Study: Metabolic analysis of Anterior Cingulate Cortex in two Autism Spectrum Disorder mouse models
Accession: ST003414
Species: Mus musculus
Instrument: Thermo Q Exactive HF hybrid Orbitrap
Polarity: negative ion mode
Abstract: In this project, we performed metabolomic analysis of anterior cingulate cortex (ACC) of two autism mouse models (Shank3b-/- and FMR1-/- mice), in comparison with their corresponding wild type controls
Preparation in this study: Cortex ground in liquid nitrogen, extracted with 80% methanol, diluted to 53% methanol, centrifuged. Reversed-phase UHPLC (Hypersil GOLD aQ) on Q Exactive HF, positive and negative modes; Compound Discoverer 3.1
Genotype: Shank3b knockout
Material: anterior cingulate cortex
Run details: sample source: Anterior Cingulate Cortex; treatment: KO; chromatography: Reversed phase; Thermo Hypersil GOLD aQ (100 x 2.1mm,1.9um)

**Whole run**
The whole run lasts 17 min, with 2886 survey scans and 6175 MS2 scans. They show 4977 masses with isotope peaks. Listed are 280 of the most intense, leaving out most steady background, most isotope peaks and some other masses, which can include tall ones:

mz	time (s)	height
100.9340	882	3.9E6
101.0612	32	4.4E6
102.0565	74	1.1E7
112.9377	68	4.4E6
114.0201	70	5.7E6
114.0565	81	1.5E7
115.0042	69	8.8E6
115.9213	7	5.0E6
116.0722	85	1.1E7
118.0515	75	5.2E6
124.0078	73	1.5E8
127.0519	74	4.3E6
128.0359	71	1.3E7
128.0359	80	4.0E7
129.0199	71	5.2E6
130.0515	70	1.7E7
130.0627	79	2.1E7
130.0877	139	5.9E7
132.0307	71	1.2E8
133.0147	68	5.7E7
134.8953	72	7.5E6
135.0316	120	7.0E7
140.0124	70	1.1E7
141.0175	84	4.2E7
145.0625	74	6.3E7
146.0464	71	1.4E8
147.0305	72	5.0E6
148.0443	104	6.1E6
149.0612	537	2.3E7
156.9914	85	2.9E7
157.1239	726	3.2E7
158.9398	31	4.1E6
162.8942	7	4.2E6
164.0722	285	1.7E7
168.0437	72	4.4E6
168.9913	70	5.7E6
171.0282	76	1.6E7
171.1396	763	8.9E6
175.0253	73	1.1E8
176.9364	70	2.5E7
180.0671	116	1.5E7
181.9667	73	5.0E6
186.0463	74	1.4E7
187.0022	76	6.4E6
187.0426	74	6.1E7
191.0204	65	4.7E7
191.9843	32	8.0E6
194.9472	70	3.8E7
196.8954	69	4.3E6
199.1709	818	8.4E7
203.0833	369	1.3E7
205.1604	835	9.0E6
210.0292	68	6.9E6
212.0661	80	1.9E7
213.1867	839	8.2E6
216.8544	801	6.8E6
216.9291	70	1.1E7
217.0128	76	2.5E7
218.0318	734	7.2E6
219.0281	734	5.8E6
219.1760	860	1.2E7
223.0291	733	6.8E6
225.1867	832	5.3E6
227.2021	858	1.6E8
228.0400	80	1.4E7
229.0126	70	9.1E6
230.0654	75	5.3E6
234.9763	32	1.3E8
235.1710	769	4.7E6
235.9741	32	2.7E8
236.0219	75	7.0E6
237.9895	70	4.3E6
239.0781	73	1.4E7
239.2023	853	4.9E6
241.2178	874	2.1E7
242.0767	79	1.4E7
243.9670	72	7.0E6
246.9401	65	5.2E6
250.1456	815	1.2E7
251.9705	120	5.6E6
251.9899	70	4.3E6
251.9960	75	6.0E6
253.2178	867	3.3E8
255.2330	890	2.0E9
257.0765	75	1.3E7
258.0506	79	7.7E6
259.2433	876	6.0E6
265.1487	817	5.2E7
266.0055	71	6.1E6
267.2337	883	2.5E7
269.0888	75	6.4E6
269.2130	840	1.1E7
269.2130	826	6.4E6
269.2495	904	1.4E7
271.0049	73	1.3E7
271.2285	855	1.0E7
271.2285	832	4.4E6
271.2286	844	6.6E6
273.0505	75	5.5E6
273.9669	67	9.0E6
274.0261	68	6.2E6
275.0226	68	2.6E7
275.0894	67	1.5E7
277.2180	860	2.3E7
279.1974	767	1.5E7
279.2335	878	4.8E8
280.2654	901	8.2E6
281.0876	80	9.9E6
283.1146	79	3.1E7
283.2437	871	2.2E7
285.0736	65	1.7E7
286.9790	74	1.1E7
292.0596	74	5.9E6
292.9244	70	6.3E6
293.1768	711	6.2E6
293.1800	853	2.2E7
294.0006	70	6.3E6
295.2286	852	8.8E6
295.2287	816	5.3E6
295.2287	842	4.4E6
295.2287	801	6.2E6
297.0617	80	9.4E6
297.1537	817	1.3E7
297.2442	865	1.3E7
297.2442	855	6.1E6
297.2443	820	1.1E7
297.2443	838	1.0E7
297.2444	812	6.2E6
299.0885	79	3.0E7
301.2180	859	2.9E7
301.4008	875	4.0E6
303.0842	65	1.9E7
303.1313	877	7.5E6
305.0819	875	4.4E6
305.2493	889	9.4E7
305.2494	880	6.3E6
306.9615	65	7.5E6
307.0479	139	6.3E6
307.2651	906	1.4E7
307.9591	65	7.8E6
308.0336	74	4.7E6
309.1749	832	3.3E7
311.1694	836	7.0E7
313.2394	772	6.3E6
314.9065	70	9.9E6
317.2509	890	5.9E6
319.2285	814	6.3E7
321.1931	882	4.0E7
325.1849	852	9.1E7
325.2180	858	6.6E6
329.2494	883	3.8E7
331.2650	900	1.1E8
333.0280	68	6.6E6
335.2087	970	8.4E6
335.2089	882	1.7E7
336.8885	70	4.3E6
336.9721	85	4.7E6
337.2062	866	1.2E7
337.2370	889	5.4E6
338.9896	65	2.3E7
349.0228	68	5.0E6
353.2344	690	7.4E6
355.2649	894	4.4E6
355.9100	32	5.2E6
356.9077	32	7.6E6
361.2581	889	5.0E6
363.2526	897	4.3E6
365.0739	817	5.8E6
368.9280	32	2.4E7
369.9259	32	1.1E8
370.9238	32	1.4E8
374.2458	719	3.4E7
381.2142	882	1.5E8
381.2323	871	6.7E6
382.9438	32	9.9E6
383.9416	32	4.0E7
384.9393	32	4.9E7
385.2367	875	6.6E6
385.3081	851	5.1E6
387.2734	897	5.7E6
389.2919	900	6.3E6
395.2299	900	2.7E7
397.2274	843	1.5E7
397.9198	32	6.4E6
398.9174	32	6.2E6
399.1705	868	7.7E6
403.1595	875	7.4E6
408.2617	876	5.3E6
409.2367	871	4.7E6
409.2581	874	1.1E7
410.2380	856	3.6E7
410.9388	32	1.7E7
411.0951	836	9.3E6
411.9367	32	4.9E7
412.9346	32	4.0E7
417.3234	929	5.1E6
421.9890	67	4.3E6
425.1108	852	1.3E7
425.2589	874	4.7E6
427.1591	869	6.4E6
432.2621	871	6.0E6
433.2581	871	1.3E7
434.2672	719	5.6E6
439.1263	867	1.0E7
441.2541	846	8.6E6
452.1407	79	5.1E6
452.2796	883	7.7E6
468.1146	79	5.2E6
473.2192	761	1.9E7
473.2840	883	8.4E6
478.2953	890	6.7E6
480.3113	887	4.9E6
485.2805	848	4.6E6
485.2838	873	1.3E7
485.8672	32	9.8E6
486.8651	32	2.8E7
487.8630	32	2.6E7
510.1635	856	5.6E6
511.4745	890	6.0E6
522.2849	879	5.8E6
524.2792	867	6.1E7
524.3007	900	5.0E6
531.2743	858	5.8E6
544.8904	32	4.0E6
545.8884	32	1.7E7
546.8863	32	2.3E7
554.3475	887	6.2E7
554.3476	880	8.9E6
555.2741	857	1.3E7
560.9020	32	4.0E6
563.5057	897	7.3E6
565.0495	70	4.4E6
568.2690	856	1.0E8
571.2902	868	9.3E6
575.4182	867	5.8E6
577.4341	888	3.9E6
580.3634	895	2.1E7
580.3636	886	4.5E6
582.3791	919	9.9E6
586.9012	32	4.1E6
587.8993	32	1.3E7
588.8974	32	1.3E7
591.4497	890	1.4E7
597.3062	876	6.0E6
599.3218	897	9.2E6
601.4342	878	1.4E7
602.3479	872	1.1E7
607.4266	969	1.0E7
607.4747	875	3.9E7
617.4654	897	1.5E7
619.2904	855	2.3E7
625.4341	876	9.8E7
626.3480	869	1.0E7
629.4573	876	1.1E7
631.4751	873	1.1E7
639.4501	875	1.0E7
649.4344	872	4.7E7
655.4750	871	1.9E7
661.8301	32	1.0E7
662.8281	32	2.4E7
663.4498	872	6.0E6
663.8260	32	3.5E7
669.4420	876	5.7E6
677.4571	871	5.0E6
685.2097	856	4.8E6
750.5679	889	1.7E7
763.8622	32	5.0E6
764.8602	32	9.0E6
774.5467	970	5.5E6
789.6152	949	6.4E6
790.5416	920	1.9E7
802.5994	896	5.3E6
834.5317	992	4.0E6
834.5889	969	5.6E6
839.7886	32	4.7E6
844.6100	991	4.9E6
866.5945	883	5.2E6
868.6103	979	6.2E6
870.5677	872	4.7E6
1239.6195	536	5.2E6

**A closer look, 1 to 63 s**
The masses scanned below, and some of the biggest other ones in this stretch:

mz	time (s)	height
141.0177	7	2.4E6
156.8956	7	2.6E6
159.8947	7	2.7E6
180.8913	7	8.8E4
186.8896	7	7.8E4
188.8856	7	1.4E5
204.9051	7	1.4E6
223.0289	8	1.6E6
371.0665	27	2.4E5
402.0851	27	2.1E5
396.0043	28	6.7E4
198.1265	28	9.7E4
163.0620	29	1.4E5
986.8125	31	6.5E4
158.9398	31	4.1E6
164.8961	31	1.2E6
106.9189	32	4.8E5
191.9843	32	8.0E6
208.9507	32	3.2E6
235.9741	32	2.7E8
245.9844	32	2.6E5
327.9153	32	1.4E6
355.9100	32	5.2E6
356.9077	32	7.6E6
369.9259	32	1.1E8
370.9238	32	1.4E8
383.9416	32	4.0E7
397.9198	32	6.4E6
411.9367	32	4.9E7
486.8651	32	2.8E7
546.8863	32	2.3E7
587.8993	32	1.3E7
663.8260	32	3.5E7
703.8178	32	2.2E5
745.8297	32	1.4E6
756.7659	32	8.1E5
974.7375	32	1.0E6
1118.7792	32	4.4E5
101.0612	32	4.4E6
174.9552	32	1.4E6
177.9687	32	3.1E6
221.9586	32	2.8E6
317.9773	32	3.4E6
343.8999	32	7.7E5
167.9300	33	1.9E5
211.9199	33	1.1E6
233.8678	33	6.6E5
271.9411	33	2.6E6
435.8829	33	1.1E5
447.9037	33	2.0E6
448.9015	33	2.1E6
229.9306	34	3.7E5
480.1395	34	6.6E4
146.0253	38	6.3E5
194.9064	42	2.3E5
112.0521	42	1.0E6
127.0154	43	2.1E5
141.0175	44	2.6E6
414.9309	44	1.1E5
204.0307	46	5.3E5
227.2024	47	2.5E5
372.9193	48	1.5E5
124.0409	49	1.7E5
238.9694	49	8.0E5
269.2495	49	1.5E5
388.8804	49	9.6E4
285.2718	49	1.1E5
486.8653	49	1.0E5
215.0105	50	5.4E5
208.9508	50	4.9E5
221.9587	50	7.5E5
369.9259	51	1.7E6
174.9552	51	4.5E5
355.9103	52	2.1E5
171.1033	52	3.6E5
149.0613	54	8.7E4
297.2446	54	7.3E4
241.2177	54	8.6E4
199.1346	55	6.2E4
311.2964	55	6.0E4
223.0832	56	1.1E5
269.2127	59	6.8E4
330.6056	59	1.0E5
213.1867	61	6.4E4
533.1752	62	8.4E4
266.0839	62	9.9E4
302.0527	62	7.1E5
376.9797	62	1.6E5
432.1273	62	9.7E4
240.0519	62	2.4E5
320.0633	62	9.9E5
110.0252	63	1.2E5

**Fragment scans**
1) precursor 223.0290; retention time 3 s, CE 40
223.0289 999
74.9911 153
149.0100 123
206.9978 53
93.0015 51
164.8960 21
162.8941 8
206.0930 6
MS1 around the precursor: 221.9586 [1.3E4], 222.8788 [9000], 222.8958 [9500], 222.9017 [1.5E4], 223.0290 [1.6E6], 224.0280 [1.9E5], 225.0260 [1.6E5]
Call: The ion is best explained as C7H11O6S-.
Annotated peaks: 74.9911 = C2H3OS-; 93.0015 = C2H5O2S-; 149.0100 = C4H5O6- loss of C3H6S; 206.9978 = C6H7O6S- loss of CH4; 223.0289 = C7H11O6S- precursor

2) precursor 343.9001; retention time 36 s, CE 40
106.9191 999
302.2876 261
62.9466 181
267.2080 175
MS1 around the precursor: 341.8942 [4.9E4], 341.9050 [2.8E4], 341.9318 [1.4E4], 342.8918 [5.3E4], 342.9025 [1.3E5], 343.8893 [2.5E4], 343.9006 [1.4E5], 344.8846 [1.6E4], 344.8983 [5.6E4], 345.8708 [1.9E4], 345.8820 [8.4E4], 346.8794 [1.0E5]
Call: Likely inorganic or metal-containing ion.

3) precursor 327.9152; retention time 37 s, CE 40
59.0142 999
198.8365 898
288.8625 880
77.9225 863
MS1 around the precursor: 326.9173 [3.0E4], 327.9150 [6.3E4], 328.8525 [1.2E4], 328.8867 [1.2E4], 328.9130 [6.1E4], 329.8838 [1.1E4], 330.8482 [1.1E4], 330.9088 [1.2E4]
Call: Likely inorganic or metal-containing ion.

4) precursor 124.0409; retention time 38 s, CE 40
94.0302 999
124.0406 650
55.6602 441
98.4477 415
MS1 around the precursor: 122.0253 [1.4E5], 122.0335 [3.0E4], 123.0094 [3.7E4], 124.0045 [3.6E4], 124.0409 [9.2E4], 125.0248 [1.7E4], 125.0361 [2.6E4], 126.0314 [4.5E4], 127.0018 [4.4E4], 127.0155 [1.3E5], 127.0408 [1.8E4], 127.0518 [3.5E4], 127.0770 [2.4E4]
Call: Likely formula C6H7NO2 ([M-H]-, ion C6H6NO2-). A better scan would help confirm this.
Structure candidates for C6H7NO2 [M-H]-, most likely first: 5-(hydroxymethyl)-1H-pyrrole-2-carbaldehyde, O=Cc1ccc(CO)[nH]1 0.23; 3-Hydroxypyridine-2-methanol, OCc1ncccc1O 0.04; 4-(hydroxymethyl)-1H-pyrrole-2-carbaldehyde, O=Cc1cc(CO)c[nH]1 0.03; something else 0.70
Annotated peaks: 94.0302 = C5H4NO- loss of CH2O; 124.0406 = C6H6NO2- precursor

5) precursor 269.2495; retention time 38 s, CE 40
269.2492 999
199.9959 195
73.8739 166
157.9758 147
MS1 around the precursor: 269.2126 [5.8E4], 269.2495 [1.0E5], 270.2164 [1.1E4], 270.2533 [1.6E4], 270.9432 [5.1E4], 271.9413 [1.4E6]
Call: Composition C17H33O2-; not identified further.

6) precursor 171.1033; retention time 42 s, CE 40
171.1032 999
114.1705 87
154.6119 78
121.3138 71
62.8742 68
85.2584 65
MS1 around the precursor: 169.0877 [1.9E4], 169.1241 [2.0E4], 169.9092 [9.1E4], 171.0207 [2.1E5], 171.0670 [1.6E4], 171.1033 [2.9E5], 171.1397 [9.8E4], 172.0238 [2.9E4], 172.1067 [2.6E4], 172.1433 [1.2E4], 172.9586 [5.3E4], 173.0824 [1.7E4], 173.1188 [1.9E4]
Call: Composition C9H15O3-; not identified further. A better scan would help confirm this. The spectrum may be mixed.

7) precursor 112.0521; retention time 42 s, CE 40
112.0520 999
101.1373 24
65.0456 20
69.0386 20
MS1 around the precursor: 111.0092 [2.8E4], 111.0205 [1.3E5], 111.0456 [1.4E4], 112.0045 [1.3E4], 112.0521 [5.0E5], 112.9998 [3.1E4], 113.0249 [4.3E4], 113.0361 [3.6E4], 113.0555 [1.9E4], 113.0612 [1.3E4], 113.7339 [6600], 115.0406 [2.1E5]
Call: Best ion formula, uncertain: C4H6N3O-.

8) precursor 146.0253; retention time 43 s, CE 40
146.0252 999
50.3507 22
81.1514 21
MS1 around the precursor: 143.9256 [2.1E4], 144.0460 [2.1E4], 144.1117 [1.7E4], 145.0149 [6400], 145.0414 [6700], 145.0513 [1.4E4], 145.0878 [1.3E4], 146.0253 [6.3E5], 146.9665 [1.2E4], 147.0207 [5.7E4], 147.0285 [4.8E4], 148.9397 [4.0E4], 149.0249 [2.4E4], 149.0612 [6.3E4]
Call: Best ion formula, uncertain: C8H4NO2-. A better scan would help confirm this.

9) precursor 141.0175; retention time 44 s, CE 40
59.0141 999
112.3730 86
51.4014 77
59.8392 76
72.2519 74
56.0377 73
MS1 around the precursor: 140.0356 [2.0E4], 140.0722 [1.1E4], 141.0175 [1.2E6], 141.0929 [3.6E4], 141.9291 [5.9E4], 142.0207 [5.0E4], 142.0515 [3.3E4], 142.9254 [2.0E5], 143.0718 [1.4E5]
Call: Reads as salt cluster ion (C4H6O4Na-). A better scan would help confirm this.

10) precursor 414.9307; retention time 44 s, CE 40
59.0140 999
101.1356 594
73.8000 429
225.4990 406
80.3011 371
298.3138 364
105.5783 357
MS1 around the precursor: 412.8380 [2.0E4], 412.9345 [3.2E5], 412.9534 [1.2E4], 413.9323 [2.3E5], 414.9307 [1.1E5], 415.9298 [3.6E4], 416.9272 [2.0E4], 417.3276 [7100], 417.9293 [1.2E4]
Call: Likely inorganic or metal-containing ion. A better scan would help confirm this.

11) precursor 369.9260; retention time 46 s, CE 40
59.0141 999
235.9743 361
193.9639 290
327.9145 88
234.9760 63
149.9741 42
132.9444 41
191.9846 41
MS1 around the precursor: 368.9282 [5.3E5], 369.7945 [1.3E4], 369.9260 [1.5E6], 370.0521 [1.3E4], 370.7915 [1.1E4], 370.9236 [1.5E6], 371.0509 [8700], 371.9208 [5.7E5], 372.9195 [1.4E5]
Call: Likely inorganic or metal-containing ion.

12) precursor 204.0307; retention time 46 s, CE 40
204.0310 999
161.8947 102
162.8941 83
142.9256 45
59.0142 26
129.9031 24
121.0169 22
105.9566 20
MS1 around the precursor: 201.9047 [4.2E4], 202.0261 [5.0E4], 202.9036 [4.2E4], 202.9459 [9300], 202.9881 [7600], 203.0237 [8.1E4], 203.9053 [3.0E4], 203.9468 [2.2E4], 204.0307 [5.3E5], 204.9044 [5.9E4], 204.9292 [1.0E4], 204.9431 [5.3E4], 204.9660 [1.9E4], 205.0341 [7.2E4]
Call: Likely inorganic or metal-containing ion.

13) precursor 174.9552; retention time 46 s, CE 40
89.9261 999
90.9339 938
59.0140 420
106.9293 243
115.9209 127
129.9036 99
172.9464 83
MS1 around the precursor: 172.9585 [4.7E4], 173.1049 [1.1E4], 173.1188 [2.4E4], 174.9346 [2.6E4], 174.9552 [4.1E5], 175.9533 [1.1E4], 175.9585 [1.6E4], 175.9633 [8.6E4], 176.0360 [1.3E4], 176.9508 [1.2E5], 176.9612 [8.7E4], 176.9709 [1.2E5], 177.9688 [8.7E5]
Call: Likely inorganic or metal-containing ion.

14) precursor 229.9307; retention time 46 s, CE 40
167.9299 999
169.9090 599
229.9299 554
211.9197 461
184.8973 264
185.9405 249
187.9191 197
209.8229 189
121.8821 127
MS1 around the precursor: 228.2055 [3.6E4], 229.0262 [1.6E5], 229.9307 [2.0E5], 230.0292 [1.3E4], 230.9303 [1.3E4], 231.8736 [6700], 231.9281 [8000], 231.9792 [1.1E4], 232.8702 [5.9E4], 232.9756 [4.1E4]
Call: Likely inorganic or metal-containing ion.

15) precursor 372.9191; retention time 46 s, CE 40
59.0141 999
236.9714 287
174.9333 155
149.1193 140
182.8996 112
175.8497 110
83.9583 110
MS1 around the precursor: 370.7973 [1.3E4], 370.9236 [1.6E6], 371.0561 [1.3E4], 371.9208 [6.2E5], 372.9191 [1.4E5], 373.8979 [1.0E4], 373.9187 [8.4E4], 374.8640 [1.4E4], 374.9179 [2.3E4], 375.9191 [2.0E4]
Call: No annotation.

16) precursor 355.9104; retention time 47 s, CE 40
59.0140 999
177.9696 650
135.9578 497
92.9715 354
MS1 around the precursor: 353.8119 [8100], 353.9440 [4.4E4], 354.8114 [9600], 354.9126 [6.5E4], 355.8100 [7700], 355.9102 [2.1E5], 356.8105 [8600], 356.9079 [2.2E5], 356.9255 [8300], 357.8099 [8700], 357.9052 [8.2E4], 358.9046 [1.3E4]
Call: Likely inorganic or metal-containing ion.

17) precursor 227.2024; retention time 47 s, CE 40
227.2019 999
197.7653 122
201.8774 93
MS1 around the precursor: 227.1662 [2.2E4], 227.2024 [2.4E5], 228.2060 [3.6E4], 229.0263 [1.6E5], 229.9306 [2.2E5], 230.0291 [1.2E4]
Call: Best ion formula, uncertain: C14H27O2-. A better scan would help confirm this.

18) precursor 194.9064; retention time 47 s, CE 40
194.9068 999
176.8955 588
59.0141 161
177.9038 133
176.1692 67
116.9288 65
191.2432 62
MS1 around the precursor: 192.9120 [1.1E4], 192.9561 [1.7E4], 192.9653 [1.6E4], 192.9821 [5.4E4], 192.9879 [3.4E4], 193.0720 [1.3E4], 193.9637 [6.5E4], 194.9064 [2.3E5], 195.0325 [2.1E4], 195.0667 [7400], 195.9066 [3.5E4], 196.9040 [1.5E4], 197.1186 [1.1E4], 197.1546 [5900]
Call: Likely inorganic or metal-containing ion.

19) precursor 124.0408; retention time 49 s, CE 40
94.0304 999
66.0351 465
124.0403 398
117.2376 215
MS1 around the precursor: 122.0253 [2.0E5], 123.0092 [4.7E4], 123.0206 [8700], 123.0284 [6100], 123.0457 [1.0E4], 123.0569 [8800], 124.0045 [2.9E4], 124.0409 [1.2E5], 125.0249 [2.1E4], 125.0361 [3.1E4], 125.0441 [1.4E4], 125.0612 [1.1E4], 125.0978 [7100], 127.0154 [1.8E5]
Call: Likely formula C6H7NO2 ([M-H]-, ion C6H6NO2-). Likely class: Organooxygen compounds.
Structure candidates for C6H7NO2 [M-H]-, most likely first: 5-(hydroxymethyl)-1H-pyrrole-2-carbaldehyde, O=Cc1ccc(CO)[nH]1 0.33; 4-(hydroxymethyl)-1H-pyrrole-2-carbaldehyde, O=Cc1cc(CO)c[nH]1 0.11; 3-(hydroxymethyl)-1H-pyrrole-2-carbaldehyde, O=Cc1[nH]ccc1CO 0.03; something else 0.53
Annotated peaks: 66.0351 = C4H4N- loss of C2H2O2; 94.0304 = C5H4NO- loss of CH2O; 124.0403 = C6H6NO2- precursor

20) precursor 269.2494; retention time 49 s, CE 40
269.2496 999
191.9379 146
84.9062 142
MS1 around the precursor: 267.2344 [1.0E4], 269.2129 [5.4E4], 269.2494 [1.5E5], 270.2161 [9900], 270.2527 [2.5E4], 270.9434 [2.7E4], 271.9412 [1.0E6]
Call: Composition C17H33O2-; not identified further. A better scan would help confirm this.

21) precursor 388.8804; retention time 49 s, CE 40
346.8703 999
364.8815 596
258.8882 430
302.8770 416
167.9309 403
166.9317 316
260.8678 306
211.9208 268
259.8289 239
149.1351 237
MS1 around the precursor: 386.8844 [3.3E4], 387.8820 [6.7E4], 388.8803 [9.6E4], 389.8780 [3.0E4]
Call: Likely inorganic or metal-containing ion.

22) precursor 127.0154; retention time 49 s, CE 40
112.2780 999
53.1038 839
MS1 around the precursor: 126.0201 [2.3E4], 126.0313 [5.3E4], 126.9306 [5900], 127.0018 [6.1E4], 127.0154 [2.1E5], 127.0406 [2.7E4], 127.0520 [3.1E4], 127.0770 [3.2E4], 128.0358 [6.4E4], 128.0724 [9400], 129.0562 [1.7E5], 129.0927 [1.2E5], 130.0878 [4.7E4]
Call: Best ion formula, uncertain: C4H3N2O3-. A better scan would help confirm this. Some main peaks are unassigned, so the spectrum may be mixed.

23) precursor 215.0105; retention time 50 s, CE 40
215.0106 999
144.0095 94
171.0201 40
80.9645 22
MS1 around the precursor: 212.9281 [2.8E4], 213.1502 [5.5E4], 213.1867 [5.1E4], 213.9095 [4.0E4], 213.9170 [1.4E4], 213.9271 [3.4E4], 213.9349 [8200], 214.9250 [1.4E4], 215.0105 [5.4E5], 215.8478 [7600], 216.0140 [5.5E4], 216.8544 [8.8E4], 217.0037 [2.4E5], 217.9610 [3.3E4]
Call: Likely formula C10H4N2O4 ([M-H]-, ion C10H3N2O4-).
Structure candidates for C10H4N2O4 [M-H]-, most likely first: pyrrolo[3,4-f]isoindole-1,3,5,7-tetrone, O=c1[nH]c(=O)c2cc3c(=O)[nH]c(=O)c3cc12 0.37; 1,7-dihydropyrrolo[3,2-f]indole-2,3,5,6-tetrone, O=c1[nH]c2cc3[nH]c(=O)c(=O)c3cc2c1=O 0.19; pyrrolo[3,4-e]isoindole-1,3,6,8-tetrone, O=c1[nH]c(=O)c2c1ccc1c(=O)[nH]c(=O)c12 0.07; something else 0.37

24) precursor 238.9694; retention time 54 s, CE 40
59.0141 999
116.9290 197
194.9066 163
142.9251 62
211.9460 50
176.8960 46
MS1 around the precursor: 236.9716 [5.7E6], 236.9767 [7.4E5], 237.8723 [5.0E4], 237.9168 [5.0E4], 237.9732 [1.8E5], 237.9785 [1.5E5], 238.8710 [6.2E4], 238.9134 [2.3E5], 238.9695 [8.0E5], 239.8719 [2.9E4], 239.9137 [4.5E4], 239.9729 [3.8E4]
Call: Candidate ion formulas, none certain: C6H7O6S2- 0.41.

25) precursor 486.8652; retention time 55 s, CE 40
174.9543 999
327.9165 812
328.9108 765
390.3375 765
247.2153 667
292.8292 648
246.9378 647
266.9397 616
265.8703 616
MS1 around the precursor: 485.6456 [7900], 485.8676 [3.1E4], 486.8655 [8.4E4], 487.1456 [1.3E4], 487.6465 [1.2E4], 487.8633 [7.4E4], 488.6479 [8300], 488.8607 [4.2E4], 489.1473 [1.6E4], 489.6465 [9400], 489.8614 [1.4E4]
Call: Likely inorganic or metal-containing ion.

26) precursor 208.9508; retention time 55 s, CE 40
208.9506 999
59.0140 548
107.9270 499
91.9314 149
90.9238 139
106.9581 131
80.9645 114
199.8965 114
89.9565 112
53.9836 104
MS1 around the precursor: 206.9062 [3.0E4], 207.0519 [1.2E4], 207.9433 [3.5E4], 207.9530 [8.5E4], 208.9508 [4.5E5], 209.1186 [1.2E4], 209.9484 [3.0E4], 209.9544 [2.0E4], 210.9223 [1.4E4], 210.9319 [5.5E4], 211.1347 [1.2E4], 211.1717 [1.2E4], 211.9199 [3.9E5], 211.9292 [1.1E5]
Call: Likely inorganic or metal-containing ion.

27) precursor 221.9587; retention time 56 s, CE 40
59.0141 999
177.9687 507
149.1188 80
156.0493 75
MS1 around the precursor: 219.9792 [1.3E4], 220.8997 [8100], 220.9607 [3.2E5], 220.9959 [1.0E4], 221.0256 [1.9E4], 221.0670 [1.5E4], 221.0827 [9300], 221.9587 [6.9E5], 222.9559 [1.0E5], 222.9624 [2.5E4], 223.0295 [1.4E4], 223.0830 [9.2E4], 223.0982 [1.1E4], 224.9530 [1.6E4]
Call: Likely inorganic or metal-containing ion. A better scan would help confirm this.

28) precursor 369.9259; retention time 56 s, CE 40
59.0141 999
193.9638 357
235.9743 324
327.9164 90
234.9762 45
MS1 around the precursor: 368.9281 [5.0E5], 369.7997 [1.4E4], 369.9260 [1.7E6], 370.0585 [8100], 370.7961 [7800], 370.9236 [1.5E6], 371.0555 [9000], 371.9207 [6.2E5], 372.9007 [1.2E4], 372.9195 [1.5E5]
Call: Likely inorganic or metal-containing ion.

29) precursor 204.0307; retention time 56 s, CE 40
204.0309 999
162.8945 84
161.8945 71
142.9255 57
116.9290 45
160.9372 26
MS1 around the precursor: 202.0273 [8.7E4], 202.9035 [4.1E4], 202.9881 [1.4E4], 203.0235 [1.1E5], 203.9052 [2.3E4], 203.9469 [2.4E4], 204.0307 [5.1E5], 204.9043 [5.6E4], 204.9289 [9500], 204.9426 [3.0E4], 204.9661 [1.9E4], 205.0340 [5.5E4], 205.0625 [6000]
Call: Likely inorganic or metal-containing ion.

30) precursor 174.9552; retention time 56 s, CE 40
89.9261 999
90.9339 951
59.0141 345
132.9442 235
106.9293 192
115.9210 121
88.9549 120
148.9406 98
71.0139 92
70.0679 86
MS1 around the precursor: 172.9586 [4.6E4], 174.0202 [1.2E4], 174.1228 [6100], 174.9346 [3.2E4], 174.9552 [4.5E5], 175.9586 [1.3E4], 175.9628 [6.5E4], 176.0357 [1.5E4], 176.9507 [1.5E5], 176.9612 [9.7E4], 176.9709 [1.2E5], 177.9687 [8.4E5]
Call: Likely inorganic or metal-containing ion.

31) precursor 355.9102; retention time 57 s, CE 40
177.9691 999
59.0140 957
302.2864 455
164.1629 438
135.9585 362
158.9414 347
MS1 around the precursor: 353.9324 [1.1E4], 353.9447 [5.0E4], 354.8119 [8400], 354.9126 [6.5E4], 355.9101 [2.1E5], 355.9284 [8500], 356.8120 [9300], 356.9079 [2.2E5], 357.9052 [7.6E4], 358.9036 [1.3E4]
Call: Likely inorganic or metal-containing ion. A better scan would help confirm this.

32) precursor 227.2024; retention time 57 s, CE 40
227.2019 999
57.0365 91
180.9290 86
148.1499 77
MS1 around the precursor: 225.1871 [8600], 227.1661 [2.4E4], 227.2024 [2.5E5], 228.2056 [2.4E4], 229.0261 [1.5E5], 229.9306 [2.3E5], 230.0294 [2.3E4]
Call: Best ion formula, uncertain: C14H27O2-.

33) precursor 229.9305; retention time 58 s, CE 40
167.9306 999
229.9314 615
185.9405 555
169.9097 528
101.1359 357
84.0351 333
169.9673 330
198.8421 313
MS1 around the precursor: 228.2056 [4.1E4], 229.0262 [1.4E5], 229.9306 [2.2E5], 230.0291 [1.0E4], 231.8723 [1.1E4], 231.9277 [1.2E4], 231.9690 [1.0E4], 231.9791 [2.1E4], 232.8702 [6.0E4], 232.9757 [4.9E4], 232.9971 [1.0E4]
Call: Likely inorganic or metal-containing ion.

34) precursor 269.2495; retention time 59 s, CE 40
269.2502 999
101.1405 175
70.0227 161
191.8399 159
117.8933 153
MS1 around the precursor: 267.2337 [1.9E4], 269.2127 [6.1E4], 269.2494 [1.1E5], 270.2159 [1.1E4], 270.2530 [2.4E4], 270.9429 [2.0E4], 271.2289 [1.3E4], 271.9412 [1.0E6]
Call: Composition C17H33O2-; not identified further.

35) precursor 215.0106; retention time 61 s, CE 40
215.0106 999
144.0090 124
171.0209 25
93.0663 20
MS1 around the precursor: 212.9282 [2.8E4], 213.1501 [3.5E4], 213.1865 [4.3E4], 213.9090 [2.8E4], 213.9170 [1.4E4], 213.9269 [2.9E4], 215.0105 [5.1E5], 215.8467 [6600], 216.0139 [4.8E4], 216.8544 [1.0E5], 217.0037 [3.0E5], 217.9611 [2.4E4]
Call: Likely formula C10H4N2O4 ([M-H]-, ion C10H3N2O4-).
Structure candidates for C10H4N2O4 [M-H]-, most likely first: pyrrolo[3,4-f]isoindole-1,3,5,7-tetrone, O=c1[nH]c(=O)c2cc3c(=O)[nH]c(=O)c3cc12 0.33; 1,7-dihydropyrrolo[3,2-f]indole-2,3,5,6-tetrone, O=c1[nH]c2cc3[nH]c(=O)c(=O)c3cc2c1=O 0.14; 3,5-diiminofuro[3,4-f][2]benzofuran-1,7-dione, N=c1oc(=O)c2cc3c(=O)oc(=N)c3cc12 0.08; 1,5-dihydropyrrolo[2,3-f]indole-2,3,6,7-tetrone, O=c1[nH]c2cc3c(=O)c(=O)[nH]c3cc2c1=O 0.07; something else 0.38

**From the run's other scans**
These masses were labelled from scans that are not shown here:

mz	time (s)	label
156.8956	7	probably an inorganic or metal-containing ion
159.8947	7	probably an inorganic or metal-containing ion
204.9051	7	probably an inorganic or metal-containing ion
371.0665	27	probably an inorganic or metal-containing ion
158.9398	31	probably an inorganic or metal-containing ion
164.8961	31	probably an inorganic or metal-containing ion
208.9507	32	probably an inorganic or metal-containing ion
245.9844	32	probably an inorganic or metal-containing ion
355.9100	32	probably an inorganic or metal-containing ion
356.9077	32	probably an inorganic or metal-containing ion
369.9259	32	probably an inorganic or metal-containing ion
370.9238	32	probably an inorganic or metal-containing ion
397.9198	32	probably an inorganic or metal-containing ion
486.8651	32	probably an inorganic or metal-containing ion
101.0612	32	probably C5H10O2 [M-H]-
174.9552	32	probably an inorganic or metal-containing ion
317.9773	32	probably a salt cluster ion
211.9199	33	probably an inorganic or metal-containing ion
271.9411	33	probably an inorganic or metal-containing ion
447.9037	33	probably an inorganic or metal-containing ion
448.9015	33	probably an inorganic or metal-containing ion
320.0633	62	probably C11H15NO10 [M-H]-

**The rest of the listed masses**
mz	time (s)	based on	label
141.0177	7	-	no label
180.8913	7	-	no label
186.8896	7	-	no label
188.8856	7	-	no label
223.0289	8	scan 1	C7H11O6S-
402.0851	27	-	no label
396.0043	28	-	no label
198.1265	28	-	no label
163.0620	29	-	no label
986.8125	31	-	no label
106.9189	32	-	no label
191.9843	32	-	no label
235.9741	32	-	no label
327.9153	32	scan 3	probably an inorganic or metal-containing ion
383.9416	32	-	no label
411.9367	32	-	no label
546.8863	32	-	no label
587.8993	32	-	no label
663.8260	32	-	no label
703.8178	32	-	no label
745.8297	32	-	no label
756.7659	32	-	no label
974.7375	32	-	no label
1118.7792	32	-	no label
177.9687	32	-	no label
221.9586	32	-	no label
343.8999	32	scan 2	probably an inorganic or metal-containing ion
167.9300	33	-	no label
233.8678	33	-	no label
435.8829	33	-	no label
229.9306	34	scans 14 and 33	probably an inorganic or metal-containing ion
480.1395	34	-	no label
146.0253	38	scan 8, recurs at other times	tentatively C8H4NO2- (perhaps background, or a peak's tail)
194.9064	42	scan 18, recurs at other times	probably an inorganic or metal-containing ion (perhaps background, or a peak's tail)
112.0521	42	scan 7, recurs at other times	tentatively C4H6N3O- (perhaps background, or a peak's tail)
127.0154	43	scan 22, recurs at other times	tentatively C4H3N2O3- (the spectrum may be mixed) (perhaps background, or a peak's tail)
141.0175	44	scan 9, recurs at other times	probably a salt cluster ion (perhaps background, or a peak's tail)
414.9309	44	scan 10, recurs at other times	probably an inorganic or metal-containing ion (perhaps background, or a peak's tail)
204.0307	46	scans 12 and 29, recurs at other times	probably an inorganic or metal-containing ion (perhaps background, or a peak's tail)
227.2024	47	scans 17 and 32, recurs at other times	tentatively C14H27O2- (perhaps background, or a peak's tail)
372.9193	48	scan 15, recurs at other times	no label (perhaps background, or a peak's tail)
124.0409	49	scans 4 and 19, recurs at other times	probably C6H7NO2 [M-H]- (perhaps background, or a peak's tail)
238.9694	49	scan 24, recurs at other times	no label (perhaps background, or a peak's tail)
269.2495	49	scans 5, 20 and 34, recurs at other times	probably C17H33O2- (perhaps background, or a peak's tail)
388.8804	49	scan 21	probably an inorganic or metal-containing ion
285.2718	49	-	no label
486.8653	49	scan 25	probably an inorganic or metal-containing ion
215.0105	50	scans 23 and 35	probably C10H4N2O4 [M-H]-
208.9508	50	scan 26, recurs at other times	probably an inorganic or metal-containing ion (perhaps background, or a peak's tail)
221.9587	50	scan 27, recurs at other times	probably an inorganic or metal-containing ion (perhaps background, or a peak's tail)
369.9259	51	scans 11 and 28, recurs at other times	probably an inorganic or metal-containing ion (perhaps background, or a peak's tail)
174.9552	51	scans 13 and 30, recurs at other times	probably an inorganic or metal-containing ion (perhaps background, or a peak's tail)
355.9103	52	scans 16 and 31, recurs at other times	probably an inorganic or metal-containing ion (perhaps background, or a peak's tail)
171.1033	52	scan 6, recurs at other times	probably C9H15O3- (the spectrum may be mixed) (perhaps background, or a peak's tail)
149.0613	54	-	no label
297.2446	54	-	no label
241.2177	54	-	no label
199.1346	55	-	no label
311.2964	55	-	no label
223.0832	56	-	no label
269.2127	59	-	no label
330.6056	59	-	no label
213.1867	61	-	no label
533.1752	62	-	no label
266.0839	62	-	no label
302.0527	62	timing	probably [M-H-H2O]- of the molecule that gives 320.0633 (C11H15NO10)
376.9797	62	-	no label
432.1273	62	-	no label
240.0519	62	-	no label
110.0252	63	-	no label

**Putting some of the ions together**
- At 62 s, 2 masses probably come from one molecule, C11H15NO10: 320.0633 [M-H]- and 302.0527 [M-H-H2O]-.